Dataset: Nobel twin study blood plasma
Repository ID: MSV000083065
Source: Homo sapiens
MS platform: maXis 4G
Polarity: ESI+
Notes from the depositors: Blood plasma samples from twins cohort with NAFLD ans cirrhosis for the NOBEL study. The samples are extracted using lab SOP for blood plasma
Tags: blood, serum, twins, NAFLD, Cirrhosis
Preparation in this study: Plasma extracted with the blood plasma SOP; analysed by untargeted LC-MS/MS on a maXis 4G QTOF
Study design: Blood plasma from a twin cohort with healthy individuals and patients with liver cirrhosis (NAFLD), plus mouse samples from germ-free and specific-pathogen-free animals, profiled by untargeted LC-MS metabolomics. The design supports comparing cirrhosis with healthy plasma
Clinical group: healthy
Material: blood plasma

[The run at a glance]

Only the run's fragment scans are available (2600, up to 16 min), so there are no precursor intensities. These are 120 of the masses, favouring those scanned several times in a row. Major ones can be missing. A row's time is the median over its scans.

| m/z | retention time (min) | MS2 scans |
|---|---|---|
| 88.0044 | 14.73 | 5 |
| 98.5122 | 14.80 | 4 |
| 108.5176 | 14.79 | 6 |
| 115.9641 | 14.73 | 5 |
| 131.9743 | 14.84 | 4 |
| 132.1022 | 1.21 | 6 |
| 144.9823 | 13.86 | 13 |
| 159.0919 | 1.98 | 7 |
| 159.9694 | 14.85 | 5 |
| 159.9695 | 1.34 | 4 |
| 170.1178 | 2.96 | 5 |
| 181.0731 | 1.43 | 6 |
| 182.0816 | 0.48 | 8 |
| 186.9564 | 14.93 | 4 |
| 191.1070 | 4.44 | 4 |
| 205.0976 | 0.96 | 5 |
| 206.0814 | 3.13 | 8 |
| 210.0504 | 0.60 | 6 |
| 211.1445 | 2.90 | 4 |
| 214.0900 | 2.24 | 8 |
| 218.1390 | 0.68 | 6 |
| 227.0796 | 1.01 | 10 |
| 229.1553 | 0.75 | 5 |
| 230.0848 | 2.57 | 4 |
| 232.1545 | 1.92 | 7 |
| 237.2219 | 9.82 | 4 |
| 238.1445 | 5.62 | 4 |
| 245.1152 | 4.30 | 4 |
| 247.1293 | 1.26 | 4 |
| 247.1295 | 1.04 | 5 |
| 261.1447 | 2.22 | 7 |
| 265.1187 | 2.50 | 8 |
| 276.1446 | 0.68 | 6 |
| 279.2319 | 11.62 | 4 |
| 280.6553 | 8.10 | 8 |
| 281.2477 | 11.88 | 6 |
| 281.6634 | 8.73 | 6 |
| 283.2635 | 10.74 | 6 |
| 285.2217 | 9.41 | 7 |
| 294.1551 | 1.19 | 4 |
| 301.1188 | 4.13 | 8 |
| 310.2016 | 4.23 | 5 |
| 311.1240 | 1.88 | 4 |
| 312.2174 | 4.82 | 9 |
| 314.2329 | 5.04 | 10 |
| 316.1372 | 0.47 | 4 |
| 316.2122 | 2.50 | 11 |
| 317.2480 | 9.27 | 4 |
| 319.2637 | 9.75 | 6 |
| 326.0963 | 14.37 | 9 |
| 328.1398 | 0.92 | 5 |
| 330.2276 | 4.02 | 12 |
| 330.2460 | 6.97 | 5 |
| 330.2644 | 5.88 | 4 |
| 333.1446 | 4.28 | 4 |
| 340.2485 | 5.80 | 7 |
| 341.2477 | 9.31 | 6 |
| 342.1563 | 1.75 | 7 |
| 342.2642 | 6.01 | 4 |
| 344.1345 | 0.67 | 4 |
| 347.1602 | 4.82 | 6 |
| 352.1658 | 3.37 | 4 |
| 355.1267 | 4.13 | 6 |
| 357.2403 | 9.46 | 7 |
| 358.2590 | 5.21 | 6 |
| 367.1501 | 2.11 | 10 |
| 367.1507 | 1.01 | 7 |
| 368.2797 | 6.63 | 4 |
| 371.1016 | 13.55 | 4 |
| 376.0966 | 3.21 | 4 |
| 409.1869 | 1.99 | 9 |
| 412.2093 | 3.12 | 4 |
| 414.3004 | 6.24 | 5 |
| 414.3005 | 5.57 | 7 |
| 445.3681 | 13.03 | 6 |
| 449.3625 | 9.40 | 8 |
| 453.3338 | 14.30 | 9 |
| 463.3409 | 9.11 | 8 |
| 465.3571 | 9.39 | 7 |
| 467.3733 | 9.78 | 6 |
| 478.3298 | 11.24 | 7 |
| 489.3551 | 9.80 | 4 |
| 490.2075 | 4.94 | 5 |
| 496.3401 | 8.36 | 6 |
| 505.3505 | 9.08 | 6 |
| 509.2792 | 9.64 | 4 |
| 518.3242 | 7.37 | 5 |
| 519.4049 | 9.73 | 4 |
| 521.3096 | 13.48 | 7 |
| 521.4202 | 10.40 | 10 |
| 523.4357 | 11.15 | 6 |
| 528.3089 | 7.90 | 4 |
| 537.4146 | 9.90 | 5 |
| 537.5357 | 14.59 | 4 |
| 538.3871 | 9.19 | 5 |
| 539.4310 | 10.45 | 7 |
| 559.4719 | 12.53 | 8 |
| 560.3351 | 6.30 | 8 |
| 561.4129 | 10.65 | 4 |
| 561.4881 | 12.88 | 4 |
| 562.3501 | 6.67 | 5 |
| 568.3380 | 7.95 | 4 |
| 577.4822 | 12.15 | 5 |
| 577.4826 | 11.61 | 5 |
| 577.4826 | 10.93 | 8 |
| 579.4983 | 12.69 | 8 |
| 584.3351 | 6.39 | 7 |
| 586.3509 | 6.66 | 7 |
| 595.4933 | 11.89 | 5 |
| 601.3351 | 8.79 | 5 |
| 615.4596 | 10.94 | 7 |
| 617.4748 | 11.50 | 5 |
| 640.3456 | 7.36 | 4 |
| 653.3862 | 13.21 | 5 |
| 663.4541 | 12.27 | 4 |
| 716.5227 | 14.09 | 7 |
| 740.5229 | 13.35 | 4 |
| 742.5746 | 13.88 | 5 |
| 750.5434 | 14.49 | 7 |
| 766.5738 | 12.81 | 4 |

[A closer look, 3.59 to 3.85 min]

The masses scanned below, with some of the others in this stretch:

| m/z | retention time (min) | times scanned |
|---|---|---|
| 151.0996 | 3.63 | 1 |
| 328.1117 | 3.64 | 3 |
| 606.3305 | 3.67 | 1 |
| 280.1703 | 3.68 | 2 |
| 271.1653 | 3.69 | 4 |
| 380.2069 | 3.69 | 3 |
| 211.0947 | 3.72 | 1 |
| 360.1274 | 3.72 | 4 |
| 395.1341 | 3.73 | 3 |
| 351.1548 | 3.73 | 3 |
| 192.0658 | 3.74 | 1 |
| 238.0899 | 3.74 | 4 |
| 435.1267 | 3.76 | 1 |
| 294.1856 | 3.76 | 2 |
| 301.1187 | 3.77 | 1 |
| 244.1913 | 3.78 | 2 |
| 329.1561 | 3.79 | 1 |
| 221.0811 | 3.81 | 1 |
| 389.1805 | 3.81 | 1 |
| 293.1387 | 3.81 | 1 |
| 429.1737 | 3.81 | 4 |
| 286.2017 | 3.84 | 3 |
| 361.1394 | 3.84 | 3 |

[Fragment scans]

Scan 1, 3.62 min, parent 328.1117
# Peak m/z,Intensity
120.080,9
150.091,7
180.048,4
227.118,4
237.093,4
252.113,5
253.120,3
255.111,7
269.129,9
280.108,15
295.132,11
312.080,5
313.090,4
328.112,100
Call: Likely formula C17H17N3O2S ([M+H]+, ion C17H18N3O2S+).
Peaks: 328.112 = C17H18N3O2S+ precursor | 312.080 = C16H14N3O2S+ | 295.132 = C17H17N3O2+• | 280.108 = C16H14N3O2+ | 269.129 = C16H17N2O2+ | 252.113 = C15H14N3O+ | 237.093 = C11H15N3OS+• | 227.118 = C14H15N2O+ | 180.048 = C9H10NOS+ | 150.091 = C9H12NO+ | 120.080 = C8H10N+
Ranked candidates for C17H17N3O2S [M+H]+: 4-[3-methylsulfanylanilino]-6,7-dimethoxyquinazoline, COc1cc2ncnc(Nc3cccc(SC)c3)c2cc1OC, p=10% | something else, p=90%

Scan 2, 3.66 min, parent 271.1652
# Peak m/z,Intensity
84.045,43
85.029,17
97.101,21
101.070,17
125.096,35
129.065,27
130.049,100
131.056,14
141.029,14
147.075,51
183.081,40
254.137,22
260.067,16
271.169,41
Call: Composition C13H23N2O4+; not identified further.

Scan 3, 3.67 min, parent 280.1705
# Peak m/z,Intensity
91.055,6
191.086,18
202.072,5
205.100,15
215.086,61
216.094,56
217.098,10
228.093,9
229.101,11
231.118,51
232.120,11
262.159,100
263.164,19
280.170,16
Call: Candidate ion formulas, none certain: C19H22NO+, score 0.96. If right, neutral C19H21NO, [M+H]+. Assuming C19H22NO+: assigned product ions: 262.159 C19H20N+, 231.118 C18H15+, 191.086 C15H11+, 91.055 C7H7+. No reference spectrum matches.

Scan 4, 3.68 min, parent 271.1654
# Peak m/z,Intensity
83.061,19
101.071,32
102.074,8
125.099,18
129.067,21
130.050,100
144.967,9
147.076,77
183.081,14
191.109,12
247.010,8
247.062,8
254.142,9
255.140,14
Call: Composition C13H23N2O4+; not identified further.
Peaks: 147.076 = C5H11N2O3+ | 130.050 = C5H8NO3+ | 101.071 = C4H9N2O+ | 83.061 = C4H7N2+

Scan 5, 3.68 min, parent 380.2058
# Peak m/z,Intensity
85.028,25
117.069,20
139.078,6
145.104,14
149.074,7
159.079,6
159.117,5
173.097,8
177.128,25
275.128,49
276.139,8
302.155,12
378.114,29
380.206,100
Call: Ion formula probably C20H30NO6+. A better scan would help confirm this.
Peaks: 380.206 = C20H30NO6+ precursor | 276.139 = C19H18NO+ | 275.128 = C16H19O4+ | 177.128 = C12H17O+ | 173.097 = C12H13O+ | 159.117 = C12H15+ | 85.028 = C4H5O2+

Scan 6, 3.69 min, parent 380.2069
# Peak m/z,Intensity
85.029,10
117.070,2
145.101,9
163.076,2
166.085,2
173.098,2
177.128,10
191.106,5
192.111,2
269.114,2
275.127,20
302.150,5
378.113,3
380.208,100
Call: Composition C20H30NO6+; not identified further.
Peaks: 380.208 = C20H30NO6+ precursor | 275.127 = C16H19O4+ | 191.106 = C12H15O2+ | 177.128 = C12H17O+ | 163.076 = C10H11O2+ | 145.101 = C11H13+ | 117.070 = C9H9+ | 85.029 = C4H5O2+

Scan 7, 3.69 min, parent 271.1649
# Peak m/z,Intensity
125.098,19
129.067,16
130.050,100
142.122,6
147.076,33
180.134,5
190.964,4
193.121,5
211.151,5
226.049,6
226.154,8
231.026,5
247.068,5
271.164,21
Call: A weak lead: FA 8:1 amide of glutamine, C13H22N2O4, [M+H]+. A better scan would help confirm this.
Peaks: 271.164 = C13H23N2O4+ precursor | 147.076 = C5H11N2O3+ | 130.050 = C5H8NO3+ | 129.067 = C5H9N2O2+

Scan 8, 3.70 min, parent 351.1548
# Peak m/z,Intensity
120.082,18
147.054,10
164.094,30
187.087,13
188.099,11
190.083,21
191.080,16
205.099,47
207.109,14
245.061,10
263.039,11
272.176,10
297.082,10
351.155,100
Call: Ion formula probably C17H23N2O6+. A better scan would help confirm this.

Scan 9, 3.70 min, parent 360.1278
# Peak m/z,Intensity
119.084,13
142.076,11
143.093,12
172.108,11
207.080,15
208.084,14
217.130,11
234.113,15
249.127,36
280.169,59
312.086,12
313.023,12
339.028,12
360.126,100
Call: Ion formula probably C19H22NO4S+. A better scan would help confirm this.

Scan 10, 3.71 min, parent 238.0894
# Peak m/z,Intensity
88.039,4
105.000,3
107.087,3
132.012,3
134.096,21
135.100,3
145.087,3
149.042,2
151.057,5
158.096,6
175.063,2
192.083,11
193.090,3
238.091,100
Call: Likely formula C12H15NO2S ([M+H]+, ion C12H16NO2S+).
Peaks: 238.091 = C12H16NO2S+ precursor | 175.063 = C10H9NO2+• | 158.096 = C11H12N+ | 149.042 = C9H9S+ | 134.096 = C9H12N+ | 132.012 = C4H6NO2S+ | 105.000 = C3H5O2S+ | 88.039 = C3H6NO2+

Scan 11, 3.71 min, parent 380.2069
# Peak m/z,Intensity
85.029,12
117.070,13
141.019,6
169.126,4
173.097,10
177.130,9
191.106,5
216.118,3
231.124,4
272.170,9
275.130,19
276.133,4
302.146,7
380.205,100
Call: Ion formula probably C20H30NO6+.

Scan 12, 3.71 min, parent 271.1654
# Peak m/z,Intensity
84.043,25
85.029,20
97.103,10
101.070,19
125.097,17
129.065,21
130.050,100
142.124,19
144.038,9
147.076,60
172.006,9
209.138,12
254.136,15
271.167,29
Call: Composition C13H23N2O4+; not identified further.
Peaks: 271.167 = C13H23N2O4+ precursor | 147.076 = C5H11N2O3+ | 130.050 = C5H8NO3+ | 125.097 = C8H13O+ | 101.070 = C4H9N2O+ | 85.029 = C4H5O2+

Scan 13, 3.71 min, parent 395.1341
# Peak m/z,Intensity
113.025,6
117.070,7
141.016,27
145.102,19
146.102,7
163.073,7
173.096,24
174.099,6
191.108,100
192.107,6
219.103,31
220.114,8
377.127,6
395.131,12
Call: Ion formula probably C19H23O9+. A better scan would help confirm this.
Peaks: 395.131 = C19H23O9+ precursor | 219.103 = C13H15O3+ | 191.108 = C12H15O2+ | 173.096 = C12H13O+ | 145.102 = C11H13+ | 117.070 = C9H9+
Ranked candidates for C19H24O10 [M+H-H2O]+: CC(Cc1ccc(C(C)C(=O)OC2OC(C(=O)O)C(O)C(O)C2O)cc1)C(=O)O, p=25% | something else, p=75%

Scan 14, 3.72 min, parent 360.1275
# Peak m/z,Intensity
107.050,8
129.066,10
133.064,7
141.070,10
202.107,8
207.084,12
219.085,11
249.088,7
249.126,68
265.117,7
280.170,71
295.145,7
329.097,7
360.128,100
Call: Ion formula probably C19H22NO4S+. A better scan would help confirm this.
Peaks: 360.128 = C19H22NO4S+ precursor | 280.170 = C19H22NO+ | 219.085 = C13H15OS+ | 207.084 = C12H15OS+ | 202.107 = C9H16NO4+ | 141.070 = C11H9+ | 133.064 = C9H9O+
Ranked candidates for C19H21NO4S [M+H]+: CNCCC=C1c2ccccc2CCc2ccc(OS(=O)(=O)O)cc21 (in silico), p=7% | Cc1ccc(S(=O)(=O)N2CCC(C(=O)O)(c3ccccc3)CC2)cc1, p=4% | something else, p=89%

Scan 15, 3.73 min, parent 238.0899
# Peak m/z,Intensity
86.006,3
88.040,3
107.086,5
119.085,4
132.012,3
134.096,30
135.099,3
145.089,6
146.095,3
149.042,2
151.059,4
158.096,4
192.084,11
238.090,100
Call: Tentatively 2-(3,4-dimethylphenyl)-1,3-thiazolidine-4-carboxylic acid, Cc1ccc(C2NC(C(=O)O)CS2)cc1C or a related isomer (C12H15NO2S, [M+H]+).
Peaks: 238.090 = C12H16NO2S+ precursor | 192.084 = C11H14NS+ | 158.096 = C11H12N+ | 151.059 = C9H11S+ | 149.042 = C9H9S+ | 145.089 = C10H11N+• | 134.096 = C9H12N+ | 132.012 = C4H6NO2S+ | 119.085 = C9H11+ | 107.086 = C8H11+ | 88.040 = C3H6NO2+ | 86.006 = C3H4NS+

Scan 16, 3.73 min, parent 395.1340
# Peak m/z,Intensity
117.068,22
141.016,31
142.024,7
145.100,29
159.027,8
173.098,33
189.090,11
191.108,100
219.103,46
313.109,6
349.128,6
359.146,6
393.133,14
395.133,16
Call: Ion formula probably C19H23O9+. A better scan would help confirm this.
Peaks: 395.133 = C19H23O9+ precursor | 349.128 = C18H21O7+ | 219.103 = C13H15O3+ | 191.108 = C12H15O2+ | 145.100 = C11H13+
Ranked candidates for C19H24O10 [M+H-H2O]+: CC(Cc1ccc(C(C)C(=O)OC2OC(C(=O)O)C(O)C(O)C2O)cc1)C(=O)O, p=25% | something else, p=75%

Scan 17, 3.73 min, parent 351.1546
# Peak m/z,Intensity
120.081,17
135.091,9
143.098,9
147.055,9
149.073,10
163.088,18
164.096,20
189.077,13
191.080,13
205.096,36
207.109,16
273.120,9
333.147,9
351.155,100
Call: Ion formula probably C17H23N2O6+. A better scan would help confirm this.

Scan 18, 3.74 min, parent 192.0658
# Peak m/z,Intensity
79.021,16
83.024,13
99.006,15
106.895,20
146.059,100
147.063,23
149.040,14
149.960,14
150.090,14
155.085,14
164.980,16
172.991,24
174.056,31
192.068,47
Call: Likely formula C10H9NO3 ([M+H]+, ion C10H10NO3+).

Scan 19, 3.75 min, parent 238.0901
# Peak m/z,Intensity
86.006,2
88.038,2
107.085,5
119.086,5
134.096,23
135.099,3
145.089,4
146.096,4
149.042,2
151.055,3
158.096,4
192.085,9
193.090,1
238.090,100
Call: Tentatively 2-(3,4-dimethylphenyl)-1,3-thiazolidine-4-carboxylic acid, Cc1ccc(C2NC(C(=O)O)CS2)cc1C or a related isomer (C12H15NO2S, [M+H]+).
Peaks: 238.090 = C12H16NO2S+ precursor | 192.085 = C11H14NS+ | 158.096 = C11H12N+ | 151.055 = C12H7+ | 149.042 = C9H9S+ | 146.096 = C10H12N+ | 145.089 = C10H11N+• | 134.096 = C9H12N+ | 119.086 = C9H11+ | 107.085 = C8H11+ | 86.006 = C3H4NS+

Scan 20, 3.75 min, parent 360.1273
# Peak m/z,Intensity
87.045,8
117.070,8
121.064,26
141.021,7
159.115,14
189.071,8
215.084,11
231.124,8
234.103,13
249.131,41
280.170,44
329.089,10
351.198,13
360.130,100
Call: Mass differences fit SO3 to 280.170. By mass alone: 117.070 C9H9+. Formula: undetermined. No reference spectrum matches.

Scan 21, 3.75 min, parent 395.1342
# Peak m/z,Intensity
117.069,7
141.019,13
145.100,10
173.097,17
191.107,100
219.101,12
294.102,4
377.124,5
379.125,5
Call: Composition C19H23O9+; not identified further.
Peaks: 377.124 = C19H21O8+ | 219.101 = C13H15O3+ | 191.107 = C12H15O2+ | 173.097 = C12H13O+ | 141.019 = C6H5O4+ | 117.069 = C9H9+
Ranked candidates for C19H24O10 [M+H-H2O]+: CC(Cc1ccc(C(C)C(=O)OC2OC(C(=O)O)C(O)C(O)C2O)cc1)C(=O)O, p=10% | something else, p=90%

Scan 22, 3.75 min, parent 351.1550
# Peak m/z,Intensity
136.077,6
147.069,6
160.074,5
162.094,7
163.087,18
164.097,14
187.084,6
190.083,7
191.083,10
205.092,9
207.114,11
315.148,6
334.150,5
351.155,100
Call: Ion formula probably C17H23N2O6+. A better scan would help confirm this.

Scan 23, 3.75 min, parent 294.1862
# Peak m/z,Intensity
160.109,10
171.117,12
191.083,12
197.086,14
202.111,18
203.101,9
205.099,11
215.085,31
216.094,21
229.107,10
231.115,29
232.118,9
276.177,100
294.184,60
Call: Ion formula probably C20H24NO+.

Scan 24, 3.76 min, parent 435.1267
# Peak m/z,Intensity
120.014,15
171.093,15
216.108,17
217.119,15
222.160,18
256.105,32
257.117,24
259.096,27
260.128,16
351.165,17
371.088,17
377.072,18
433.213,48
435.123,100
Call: Formula: undetermined. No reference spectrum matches.

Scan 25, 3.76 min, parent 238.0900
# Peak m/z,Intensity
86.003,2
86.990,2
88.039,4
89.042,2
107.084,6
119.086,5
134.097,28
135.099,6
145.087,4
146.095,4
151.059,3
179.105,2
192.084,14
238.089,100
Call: Ion formula probably C12H16NO2S+. A better scan would help confirm this.
Peaks: 238.089 = C12H16NO2S+ precursor | 192.084 = C11H14NS+ | 151.059 = C9H11S+ | 134.097 = C9H12N+ | 119.086 = C9H11+ | 88.039 = C3H6NO2+ | 86.990 = C3H3OS+

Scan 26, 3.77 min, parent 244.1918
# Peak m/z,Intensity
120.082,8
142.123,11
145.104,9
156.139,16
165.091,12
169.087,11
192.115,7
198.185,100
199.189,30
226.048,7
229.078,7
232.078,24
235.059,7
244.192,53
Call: Composition C13H26NO3+; not identified further. A better scan would help confirm this.
Peaks: 244.192 = C13H26NO3+ precursor | 198.185 = C12H24NO+ | 156.139 = C9H18NO+ | 142.123 = C8H16NO+ | 120.082 = C8H10N+

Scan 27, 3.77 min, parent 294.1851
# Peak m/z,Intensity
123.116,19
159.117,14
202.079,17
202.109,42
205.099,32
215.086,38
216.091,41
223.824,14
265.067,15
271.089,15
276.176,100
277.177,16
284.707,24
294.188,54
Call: Mass differences fit H2O to 276.176. By mass alone: 159.117 C12H15+. Formula: undetermined. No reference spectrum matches.

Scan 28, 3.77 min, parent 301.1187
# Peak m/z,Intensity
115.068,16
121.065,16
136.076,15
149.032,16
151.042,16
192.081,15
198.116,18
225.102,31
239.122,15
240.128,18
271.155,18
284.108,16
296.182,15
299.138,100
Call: Composition C16H17N2O4+; not identified further. A better scan would help confirm this. Some main peaks are unassigned, so the spectrum may be mixed.

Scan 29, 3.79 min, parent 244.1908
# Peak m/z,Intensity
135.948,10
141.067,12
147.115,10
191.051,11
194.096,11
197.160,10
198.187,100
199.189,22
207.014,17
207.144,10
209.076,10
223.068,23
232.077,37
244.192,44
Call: Ion formula probably C13H26NO3+.

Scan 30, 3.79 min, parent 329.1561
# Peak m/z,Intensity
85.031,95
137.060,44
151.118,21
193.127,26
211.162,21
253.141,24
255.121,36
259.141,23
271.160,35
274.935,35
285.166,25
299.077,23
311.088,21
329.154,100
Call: Mass differences fit CO2 to 285.166. Formula: undetermined. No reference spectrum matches.

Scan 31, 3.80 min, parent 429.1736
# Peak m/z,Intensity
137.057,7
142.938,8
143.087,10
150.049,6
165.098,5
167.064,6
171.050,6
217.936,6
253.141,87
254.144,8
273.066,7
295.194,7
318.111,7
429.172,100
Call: Ion formula probably C18H30NaO10+.
Peaks: 429.172 = C18H30NaO10+ precursor | 253.141 = C12H22NaO4+ | 171.050 = C4H11O7+ | 137.057 = C6H10NaO2+

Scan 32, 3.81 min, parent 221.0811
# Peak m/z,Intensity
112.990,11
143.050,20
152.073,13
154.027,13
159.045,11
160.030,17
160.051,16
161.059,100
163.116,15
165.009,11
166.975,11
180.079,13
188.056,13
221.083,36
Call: Ion formula probably C12H13O4+.
Peaks: 221.083 = C12H13O4+ precursor | 180.079 = C10H12O3+• | 161.059 = C10H9O2+ | 160.051 = C10H8O2+• | 159.045 = C10H7O2+ | 143.050 = C10H7O+

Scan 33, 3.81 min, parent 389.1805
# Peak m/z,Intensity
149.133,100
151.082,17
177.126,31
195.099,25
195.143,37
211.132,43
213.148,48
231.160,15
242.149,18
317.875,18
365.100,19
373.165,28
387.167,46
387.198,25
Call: Ion formula probably C18H29O9+.

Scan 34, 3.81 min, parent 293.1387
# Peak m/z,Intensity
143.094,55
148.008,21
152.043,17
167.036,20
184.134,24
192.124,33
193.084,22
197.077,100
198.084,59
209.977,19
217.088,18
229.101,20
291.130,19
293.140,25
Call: Composition C16H21O5+; not identified further. A better scan would help confirm this. Some main peaks are unassigned, so the spectrum may be mixed.

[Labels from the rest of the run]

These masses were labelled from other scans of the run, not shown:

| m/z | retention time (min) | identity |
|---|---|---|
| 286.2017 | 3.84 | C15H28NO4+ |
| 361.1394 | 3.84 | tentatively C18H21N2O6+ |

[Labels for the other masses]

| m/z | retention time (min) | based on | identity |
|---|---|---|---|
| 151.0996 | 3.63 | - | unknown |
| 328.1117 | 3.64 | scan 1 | probably C17H17N3O2S [M+H]+ |
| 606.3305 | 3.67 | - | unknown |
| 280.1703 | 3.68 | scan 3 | unknown |
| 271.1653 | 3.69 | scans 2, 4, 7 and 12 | tentatively FA 8:1 amide of glutamine, C13H22N2O4 [M+H]+ |
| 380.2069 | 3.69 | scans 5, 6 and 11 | tentatively C20H30NO6+ |
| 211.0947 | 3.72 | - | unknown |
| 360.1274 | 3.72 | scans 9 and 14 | tentatively C19H22NO4S+ |
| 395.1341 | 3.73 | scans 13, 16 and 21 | tentatively C19H23O9+ |
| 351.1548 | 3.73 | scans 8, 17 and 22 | tentatively C17H23N2O6+ |
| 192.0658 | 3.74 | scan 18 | probably C10H9NO3 [M+H]+ |
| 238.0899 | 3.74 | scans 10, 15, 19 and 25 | tentatively 2-(3,4-dimethylphenyl)-1,3-thiazolidine-4-carboxylic acid or an isomer, C12H15NO2S [M+H]+ |
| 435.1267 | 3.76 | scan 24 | unknown |
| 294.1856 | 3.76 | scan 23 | tentatively C20H24NO+ |
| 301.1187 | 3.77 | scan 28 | probably C16H17N2O4+ (the spectrum may be mixed) |
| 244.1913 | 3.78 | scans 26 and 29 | probably C13H26NO3+ |
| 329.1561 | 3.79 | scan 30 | unknown |
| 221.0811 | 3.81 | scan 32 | tentatively C12H13O4+ |
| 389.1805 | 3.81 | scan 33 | tentatively C18H29O9+ |
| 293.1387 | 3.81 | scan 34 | probably C16H21O5+ (the spectrum may be mixed) |
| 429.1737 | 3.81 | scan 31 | tentatively C18H30NaO10+ |